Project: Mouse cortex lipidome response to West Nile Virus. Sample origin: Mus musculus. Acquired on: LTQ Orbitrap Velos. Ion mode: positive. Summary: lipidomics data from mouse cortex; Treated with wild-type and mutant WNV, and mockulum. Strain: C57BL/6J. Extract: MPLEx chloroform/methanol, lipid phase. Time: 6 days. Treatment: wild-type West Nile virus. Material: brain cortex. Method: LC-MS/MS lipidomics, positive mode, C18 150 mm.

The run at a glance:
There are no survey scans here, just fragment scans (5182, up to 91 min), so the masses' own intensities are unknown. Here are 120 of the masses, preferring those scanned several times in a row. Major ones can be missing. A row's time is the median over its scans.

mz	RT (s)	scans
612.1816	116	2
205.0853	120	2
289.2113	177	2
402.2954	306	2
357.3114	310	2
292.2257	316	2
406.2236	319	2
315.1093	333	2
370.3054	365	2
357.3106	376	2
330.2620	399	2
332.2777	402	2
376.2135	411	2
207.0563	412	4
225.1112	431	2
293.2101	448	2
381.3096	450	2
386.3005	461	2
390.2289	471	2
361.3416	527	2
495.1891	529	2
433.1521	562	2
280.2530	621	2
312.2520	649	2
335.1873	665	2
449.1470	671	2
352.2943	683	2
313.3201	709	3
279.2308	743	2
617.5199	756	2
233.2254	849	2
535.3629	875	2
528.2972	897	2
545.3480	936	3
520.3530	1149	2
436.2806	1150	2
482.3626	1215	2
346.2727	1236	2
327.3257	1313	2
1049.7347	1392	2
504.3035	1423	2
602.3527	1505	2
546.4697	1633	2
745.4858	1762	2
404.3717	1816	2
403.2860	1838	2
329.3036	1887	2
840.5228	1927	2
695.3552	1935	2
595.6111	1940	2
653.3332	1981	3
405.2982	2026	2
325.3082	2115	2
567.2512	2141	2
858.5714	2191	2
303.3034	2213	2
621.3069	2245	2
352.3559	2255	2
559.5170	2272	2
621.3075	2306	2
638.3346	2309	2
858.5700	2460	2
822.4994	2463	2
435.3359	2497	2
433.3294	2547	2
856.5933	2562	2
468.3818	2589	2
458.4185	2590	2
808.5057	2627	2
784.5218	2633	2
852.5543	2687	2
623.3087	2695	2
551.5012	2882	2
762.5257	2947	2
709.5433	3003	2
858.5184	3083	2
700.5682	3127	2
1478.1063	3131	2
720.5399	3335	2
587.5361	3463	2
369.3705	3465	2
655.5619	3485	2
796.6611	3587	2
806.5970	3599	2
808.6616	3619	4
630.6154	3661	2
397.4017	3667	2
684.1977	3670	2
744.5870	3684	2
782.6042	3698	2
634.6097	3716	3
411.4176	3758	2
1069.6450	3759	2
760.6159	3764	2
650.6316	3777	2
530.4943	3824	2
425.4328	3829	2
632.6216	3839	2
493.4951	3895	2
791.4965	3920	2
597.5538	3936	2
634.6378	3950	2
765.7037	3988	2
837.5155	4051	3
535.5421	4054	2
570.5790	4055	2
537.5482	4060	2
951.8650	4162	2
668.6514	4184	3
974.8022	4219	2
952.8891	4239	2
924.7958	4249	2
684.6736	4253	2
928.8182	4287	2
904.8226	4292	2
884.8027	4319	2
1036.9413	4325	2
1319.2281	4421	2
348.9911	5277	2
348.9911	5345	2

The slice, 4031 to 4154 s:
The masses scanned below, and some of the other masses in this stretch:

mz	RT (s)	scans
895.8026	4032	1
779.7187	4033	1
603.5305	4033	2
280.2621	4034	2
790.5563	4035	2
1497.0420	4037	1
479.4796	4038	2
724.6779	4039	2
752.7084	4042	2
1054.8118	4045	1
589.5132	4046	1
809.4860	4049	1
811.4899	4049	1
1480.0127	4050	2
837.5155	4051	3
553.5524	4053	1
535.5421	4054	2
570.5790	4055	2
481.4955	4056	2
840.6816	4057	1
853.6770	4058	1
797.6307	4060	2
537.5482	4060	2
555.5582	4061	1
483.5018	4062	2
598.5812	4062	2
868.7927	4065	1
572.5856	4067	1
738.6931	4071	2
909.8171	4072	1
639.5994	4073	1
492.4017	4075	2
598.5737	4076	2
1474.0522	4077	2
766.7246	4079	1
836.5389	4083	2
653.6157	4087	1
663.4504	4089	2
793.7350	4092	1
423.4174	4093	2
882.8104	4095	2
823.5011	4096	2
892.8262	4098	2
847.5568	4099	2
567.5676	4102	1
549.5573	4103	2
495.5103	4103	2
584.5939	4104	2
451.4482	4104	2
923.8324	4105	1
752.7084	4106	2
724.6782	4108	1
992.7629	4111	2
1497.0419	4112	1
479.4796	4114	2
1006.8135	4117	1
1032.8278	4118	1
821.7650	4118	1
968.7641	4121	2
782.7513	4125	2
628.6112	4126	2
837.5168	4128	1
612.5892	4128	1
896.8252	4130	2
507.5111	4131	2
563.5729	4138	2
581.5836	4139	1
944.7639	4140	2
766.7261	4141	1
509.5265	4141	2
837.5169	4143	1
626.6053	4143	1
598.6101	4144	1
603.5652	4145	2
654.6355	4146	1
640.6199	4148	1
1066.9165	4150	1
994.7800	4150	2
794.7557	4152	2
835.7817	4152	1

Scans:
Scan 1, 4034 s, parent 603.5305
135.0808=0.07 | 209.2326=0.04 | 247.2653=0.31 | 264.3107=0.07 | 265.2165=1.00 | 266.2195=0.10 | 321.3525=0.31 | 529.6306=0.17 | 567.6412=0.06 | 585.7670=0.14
The ion is C39H71O4+. A better scan would help confirm this.

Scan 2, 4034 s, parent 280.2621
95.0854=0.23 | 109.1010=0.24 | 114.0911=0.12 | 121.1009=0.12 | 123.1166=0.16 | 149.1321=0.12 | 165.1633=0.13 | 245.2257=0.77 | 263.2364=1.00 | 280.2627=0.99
Tentatively the lipid FA 18:2 amide (C18H33NO, [M+H]+). (p = 0.68).
Peaks: 280.2627 C18H34NO+ precursor; 263.2364 C18H31O+; 245.2257 C18H29+; 165.1633 C12H21+; 149.1321 C11H17+; 123.1166 C9H15+; 121.1009 C9H13+; 114.0911 C6H12NO+; 109.1010 C8H13+; 95.0854 C7H11+

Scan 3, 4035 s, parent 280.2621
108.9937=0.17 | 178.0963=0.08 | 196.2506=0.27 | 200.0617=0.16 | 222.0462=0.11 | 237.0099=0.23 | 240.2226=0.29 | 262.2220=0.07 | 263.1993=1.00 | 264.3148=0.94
The ion is C18H34NO+. A better scan would help confirm this. Much of the strong signal is not assigned to this ion.

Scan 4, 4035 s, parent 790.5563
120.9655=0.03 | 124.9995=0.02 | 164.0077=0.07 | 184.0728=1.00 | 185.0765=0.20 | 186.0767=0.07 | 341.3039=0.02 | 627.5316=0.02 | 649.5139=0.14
Tentatively the lipid PS 36:1 (C42H80NO10P, [M+H]+). The call may need more than this one scan. (p = 0.58).
Peaks: 649.5139 C36H74O7P+; 184.0728 C5H15NO4P+

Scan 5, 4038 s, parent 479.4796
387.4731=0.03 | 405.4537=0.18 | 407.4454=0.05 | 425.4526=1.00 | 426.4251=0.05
Best ion formula, uncertain: C32H63O2+. A better scan would help confirm this.

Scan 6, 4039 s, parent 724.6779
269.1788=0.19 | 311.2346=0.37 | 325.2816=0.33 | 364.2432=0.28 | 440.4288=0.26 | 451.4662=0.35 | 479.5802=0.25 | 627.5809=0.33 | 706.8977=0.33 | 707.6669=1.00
Best ion formula, uncertain: C45H90NO5+.

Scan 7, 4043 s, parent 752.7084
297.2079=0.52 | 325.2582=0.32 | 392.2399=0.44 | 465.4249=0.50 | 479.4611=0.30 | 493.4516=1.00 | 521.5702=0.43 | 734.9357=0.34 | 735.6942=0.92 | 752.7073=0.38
Best ion formula, uncertain: C47H94NO5+. A better scan would help confirm this.

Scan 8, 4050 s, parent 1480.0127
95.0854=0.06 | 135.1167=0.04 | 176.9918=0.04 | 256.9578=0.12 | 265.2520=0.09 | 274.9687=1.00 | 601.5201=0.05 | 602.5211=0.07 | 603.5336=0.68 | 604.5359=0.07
Likely formula C81H150O17P2 ([M+Na]+, ion C81H150NaO17P2+). (p = 0.74). Class: Glycerophospholipids.
Peaks: 274.9687 C3H10NaO9P2+; 265.2520 C18H33O+; 256.9578 C3H8NaO8P2+; 135.1167 C10H15+; 95.0854 C7H11+

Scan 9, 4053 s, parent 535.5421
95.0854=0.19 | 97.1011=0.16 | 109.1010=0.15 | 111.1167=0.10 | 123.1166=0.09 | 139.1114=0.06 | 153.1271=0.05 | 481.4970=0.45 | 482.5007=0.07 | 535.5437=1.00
Candidate ion formulas, none certain: C36H71O2+ 0.82. If C36H71O2+: assigned ions: 481.4970 C32H65O2+, 153.1271 C10H17O+, 139.1114 C9H15O+, 123.1166 C9H15+, 111.1167 C8H15+, 109.1010 C8H13+, 97.1011 C7H13+, 95.0854 C7H11+.

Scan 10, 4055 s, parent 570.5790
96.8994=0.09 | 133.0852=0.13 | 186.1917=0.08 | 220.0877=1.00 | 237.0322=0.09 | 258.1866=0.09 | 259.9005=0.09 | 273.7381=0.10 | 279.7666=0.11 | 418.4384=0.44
Best ion formula, uncertain: C36H76NO3+.

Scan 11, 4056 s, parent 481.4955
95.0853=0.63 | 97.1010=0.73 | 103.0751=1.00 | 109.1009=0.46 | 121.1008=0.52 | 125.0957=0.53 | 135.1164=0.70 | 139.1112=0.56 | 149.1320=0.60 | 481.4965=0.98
Tentatively Methyl hentriacontanoate, CCCCCCCCCCCCCCCCCCCCCCCCCCCCCCC(=O)OC or a related isomer (C32H64O2, [M+H]+). (p = 0.51). Class: Fatty Acyls.
Peaks: 481.4965 C32H65O2+ precursor; 149.1320 C11H17+; 139.1112 C9H15O+; 135.1164 C10H15+; 125.0957 C8H13O+; 121.1008 C9H13+; 109.1009 C8H13+; 103.0751 C5H11O2+; 97.1010 C7H13+; 95.0853 C7H11+
Candidates for C32H64O2 [M+H]+, with the chance of each: Methyl hentriacontanoate, CCCCCCCCCCCCCCCCCCCCCCCCCCCCCCC(=O)OC: 21%; ethyl triacontanoate, CCCCCCCCCCCCCCCCCCCCCCCCCCCCCC(=O)OCC: 5%; hexyl hexacosanoate, CCCCCCCCCCCCCCCCCCCCCCCCCC(=O)OCCCCCC: 4%; none of these: 70%

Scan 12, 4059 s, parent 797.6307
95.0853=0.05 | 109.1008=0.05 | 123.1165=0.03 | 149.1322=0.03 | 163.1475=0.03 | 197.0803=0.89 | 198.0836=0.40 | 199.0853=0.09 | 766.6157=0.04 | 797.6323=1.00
Low-mass fragments fit 109.1008 C8H13+, 95.0853 C7H11+.

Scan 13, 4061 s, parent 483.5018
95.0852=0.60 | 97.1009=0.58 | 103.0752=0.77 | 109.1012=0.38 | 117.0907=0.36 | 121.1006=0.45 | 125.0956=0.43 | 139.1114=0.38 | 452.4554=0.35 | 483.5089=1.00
Low-mass fragments fit 139.1114 C9H15O+, 121.1006 C9H13+, 117.0907 C6H13O2+, 109.1012 C8H13+, 103.0752 C5H11O2+, 97.1009 C7H13+, 95.0852 C7H11+.

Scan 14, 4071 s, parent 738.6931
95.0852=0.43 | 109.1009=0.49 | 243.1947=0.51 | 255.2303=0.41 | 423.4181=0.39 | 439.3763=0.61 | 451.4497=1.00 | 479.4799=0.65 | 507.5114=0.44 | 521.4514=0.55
Candidate ion formulas, none certain: C46H92NO5+ 0.88. If right, neutral C46H88O5, [M+NH4]+. If C46H92NO5+: fragments: 507.5114 C34H67O2+, 479.4799 C32H63O2+, 451.4497 C30H59O2+, 439.3763 C27H51O4+, 423.4181 C28H55O2+, 255.2303 C16H31O2+, 243.1947 C14H27O3+, 109.1009 C8H13+, 95.0852 C7H11+.

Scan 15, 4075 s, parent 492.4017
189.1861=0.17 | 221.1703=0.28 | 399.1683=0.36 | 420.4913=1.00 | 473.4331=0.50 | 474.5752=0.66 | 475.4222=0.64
Best ion formula, uncertain: C30H54NO4+. A better scan would help confirm this.

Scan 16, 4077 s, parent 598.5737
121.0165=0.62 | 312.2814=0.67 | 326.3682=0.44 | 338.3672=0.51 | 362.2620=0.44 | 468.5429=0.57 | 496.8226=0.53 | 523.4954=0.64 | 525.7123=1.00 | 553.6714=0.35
Best ion formula, uncertain: C37H76NO4+.

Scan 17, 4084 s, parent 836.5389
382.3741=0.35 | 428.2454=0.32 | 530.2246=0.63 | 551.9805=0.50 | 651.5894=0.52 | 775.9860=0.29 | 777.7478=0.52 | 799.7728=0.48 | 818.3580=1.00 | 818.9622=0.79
The ion is C46H79NO10P+. A better scan would help confirm this.

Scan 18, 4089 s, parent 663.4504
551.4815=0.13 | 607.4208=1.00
The ion is C42H64O4P+. A better scan would help confirm this. Much of the strong signal is not assigned to this ion.

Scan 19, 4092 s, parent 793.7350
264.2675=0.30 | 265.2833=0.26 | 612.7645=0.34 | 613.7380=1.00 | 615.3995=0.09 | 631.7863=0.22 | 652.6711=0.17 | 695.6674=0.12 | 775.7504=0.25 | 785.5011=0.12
Best ion formula, uncertain: C49H97N2O5+.

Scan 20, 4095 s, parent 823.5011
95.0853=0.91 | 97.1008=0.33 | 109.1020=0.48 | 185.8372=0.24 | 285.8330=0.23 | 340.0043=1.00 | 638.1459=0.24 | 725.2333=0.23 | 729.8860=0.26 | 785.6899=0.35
Low-mass fragments fit 97.1008 C7H13+, 95.0853 C7H11+.

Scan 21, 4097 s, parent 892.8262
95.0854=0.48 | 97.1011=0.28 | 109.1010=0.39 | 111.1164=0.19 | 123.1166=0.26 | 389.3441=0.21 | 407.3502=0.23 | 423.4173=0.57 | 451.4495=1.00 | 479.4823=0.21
Low-mass fragments fit 123.1166 C9H15+, 111.1164 C8H15+, 109.1010 C8H13+, 97.1011 C7H13+, 95.0854 C7H11+.

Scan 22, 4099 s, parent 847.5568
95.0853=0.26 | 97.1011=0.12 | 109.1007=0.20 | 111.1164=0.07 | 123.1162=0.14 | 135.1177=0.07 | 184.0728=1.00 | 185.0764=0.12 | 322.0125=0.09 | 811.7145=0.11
Low-mass fragments fit 123.1162 C9H15+, 111.1164 C8H15+, 109.1007 C8H13+, 97.1011 C7H13+, 95.0853 C7H11+.

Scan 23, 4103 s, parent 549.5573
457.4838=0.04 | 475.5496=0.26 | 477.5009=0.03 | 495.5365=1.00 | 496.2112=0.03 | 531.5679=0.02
Reads as inorganic or metal-containing ion. (p = 0.80)

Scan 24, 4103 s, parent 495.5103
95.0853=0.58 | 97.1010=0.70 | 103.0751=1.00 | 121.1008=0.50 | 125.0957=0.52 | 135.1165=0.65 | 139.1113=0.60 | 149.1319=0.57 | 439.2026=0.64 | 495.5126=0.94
Best ion formula, uncertain: C33H67O2+. (p = 0.59).
Peaks: 495.5126 C33H67O2+ precursor; 149.1319 C11H17+; 139.1113 C9H15O+; 135.1165 C10H15+; 125.0957 C8H13O+; 121.1008 C9H13+; 103.0751 C5H11O2+; 97.1010 C7H13+; 95.0853 C7H11+

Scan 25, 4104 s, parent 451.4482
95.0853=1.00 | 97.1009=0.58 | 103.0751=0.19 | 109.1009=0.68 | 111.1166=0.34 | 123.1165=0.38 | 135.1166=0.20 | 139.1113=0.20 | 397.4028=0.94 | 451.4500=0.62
Candidate ion formulas, none certain: C30H59O2+ 0.88. If C30H59O2+: assigned ions: 397.4028 C26H53O2+, 139.1113 C9H15O+, 135.1166 C10H15+, 123.1165 C9H15+, 111.1166 C8H15+, 109.1009 C8H13+, 103.0751 C5H11O2+, 97.1009 C7H13+, 95.0853 C7H11+.

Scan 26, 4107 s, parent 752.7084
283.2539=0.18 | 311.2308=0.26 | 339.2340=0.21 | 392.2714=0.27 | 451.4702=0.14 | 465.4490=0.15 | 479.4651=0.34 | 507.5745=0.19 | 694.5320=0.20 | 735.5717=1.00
Best ion formula, uncertain: C47H94NO5+.

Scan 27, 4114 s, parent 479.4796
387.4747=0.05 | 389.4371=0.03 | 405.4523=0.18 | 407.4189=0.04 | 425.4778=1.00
Best ion formula, uncertain: C32H63O2+. A better scan would help confirm this. Much of the strong signal is not assigned to this ion.

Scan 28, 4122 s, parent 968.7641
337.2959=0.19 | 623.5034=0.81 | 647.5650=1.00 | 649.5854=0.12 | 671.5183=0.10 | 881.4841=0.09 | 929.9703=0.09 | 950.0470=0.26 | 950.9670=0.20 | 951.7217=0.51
Best ion formula, uncertain: C63H102NO6+. (p = 0.89).
Peaks: 647.5650 C44H73NO2+•; 623.5034 C41H67O4+

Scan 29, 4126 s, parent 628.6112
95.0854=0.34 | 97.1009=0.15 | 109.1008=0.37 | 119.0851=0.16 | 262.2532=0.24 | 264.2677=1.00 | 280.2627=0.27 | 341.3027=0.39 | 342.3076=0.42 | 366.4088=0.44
Best ion formula, uncertain: C41H78N3O+. (p = 0.53).
Peaks: 366.4088 C25H52N+; 280.2627 C18H34NO+; 264.2677 C18H34N+; 262.2532 C18H32N+; 119.0851 C9H11+; 109.1008 C8H13+; 97.1009 C7H13+; 95.0854 C7H11+

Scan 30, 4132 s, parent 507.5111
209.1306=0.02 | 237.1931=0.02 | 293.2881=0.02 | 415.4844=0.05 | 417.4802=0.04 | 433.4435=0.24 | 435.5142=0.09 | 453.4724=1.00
Best ion formula, uncertain: C34H67O2+. A better scan would help confirm this.

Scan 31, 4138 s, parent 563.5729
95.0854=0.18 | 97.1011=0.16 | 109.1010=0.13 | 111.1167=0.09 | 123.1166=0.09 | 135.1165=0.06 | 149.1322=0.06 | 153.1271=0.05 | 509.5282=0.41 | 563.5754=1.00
Best ion formula, uncertain: C38H75O2+. Another ion of the same compound would help confirm this. (p = 0.64).
Peaks: 563.5754 C38H75O2+ precursor; 509.5282 C34H69O2+; 153.1271 C10H17O+; 149.1322 C11H17+; 135.1165 C10H15+; 123.1166 C9H15+; 111.1167 C8H15+; 109.1010 C8H13+; 97.1011 C7H13+; 95.0854 C7H11+

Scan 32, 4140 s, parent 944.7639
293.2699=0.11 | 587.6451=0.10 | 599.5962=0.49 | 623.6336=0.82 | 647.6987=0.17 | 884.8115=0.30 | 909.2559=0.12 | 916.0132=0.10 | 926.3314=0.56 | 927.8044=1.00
Best ion formula, uncertain: C61H102NO6+.

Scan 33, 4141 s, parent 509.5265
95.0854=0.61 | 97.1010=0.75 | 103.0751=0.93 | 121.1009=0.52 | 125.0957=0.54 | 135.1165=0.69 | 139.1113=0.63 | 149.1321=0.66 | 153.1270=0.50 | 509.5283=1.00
Tentatively Methyl Tritriacontanoate, CCCCCCCCCCCCCCCCCCCCCCCCCCCCCCCCC(=O)OC or a related isomer (C34H68O2, [M+H]+). (p = 0.51). Class: Fatty Acyls.
Peaks: 509.5283 C34H69O2+ precursor; 153.1270 C10H17O+; 149.1321 C11H17+; 139.1113 C9H15O+; 135.1165 C10H15+; 125.0957 C8H13O+; 121.1009 C9H13+; 103.0751 C5H11O2+; 97.1010 C7H13+; 95.0854 C7H11+
Candidates for C34H68O2 [M+H]+, with the chance of each: Methyl Tritriacontanoate, CCCCCCCCCCCCCCCCCCCCCCCCCCCCCCCCC(=O)OC: 14%; decyl tetracosanoate, CCCCCCCCCCCCCCCCCCCCCCCC(=O)OCCCCCCCCCC: 8%; octyl hexacosanoate, CCCCCCCCCCCCCCCCCCCCCCCCCC(=O)OCCCCCCCC: 6%; none of these: 72%

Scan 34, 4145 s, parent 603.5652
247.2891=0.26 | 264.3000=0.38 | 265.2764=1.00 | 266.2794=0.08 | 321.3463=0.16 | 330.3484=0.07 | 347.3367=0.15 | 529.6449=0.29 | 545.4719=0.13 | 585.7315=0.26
Best ion formula, uncertain: C38H76NaO3+. Another ion of the same compound would help confirm this.

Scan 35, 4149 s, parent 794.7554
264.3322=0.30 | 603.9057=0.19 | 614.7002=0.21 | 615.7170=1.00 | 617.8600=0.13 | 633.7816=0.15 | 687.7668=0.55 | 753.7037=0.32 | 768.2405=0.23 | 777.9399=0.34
Best ion formula, uncertain: C50H100NO5+. A better scan would help confirm this.

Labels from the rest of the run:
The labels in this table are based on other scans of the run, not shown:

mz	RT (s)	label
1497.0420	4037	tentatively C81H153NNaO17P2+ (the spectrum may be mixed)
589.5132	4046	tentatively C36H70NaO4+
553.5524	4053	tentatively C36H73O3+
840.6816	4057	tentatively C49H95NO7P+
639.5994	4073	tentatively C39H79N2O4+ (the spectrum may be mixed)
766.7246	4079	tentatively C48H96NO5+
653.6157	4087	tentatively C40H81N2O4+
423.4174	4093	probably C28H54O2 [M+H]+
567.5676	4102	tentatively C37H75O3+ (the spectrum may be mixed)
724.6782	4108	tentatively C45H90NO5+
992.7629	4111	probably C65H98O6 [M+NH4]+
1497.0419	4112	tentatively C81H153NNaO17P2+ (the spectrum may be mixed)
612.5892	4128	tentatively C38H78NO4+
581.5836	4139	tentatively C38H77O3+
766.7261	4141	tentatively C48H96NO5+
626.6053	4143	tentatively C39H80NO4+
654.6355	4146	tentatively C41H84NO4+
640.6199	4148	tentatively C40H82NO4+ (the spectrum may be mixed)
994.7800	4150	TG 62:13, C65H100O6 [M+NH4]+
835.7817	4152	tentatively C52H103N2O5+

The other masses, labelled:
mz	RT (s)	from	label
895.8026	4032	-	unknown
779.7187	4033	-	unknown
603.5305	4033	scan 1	probably C39H71O4+
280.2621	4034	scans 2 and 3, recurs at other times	tentatively FA 18:2 amide, C18H33NO [M+H]+ (perhaps background, or a peak's tail)
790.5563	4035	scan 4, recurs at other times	tentatively PS 36:1, C42H80NO10P [M+H]+ (perhaps background, or a peak's tail)
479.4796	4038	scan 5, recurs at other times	tentatively C32H63O2+ (perhaps background, or a peak's tail)
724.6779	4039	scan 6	tentatively C45H90NO5+
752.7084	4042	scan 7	tentatively C47H94NO5+
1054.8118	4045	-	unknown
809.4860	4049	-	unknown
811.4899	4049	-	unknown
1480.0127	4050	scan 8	probably C81H150O17P2 [M+Na]+
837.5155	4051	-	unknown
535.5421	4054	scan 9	unknown
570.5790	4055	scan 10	tentatively C36H76NO3+
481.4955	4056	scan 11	tentatively Methyl hentriacontanoate or an isomer, C32H64O2 [M+H]+
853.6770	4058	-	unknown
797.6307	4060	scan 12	unknown
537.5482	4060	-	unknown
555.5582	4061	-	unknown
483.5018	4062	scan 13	unknown
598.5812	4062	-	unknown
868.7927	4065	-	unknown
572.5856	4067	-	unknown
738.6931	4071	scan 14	unknown
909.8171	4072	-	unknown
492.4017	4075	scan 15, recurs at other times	tentatively C30H54NO4+ (perhaps background, or a peak's tail)
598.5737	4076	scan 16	tentatively C37H76NO4+
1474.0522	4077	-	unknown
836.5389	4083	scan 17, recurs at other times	probably C46H79NO10P+ (perhaps background, or a peak's tail)
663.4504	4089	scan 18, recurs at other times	probably C42H64O4P+ (the spectrum may be mixed) (perhaps background, or a peak's tail)
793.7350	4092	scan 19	tentatively C49H97N2O5+
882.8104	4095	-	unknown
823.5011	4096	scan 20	unknown
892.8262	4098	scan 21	unknown
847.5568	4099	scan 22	unknown
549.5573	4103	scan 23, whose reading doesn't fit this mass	unknown
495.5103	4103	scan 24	tentatively C33H67O2+
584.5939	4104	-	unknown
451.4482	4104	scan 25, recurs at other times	unknown (perhaps background, or a peak's tail)
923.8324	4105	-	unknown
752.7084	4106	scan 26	tentatively C47H94NO5+
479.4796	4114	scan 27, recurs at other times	tentatively C32H63O2+ (the spectrum may be mixed) (perhaps background, or a peak's tail)
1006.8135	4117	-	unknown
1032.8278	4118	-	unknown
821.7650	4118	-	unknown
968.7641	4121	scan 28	tentatively C63H102NO6+
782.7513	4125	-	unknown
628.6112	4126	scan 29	tentatively C41H78N3O+
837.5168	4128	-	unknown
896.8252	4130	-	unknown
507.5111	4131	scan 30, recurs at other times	tentatively C34H67O2+ (perhaps background, or a peak's tail)
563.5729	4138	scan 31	tentatively C38H75O2+
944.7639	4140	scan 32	tentatively C61H102NO6+
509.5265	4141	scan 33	tentatively Methyl Tritriacontanoate or an isomer, C34H68O2 [M+H]+
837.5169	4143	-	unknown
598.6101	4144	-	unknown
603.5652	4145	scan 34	tentatively C38H76NaO3+
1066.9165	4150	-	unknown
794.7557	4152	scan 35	tentatively C50H100NO5+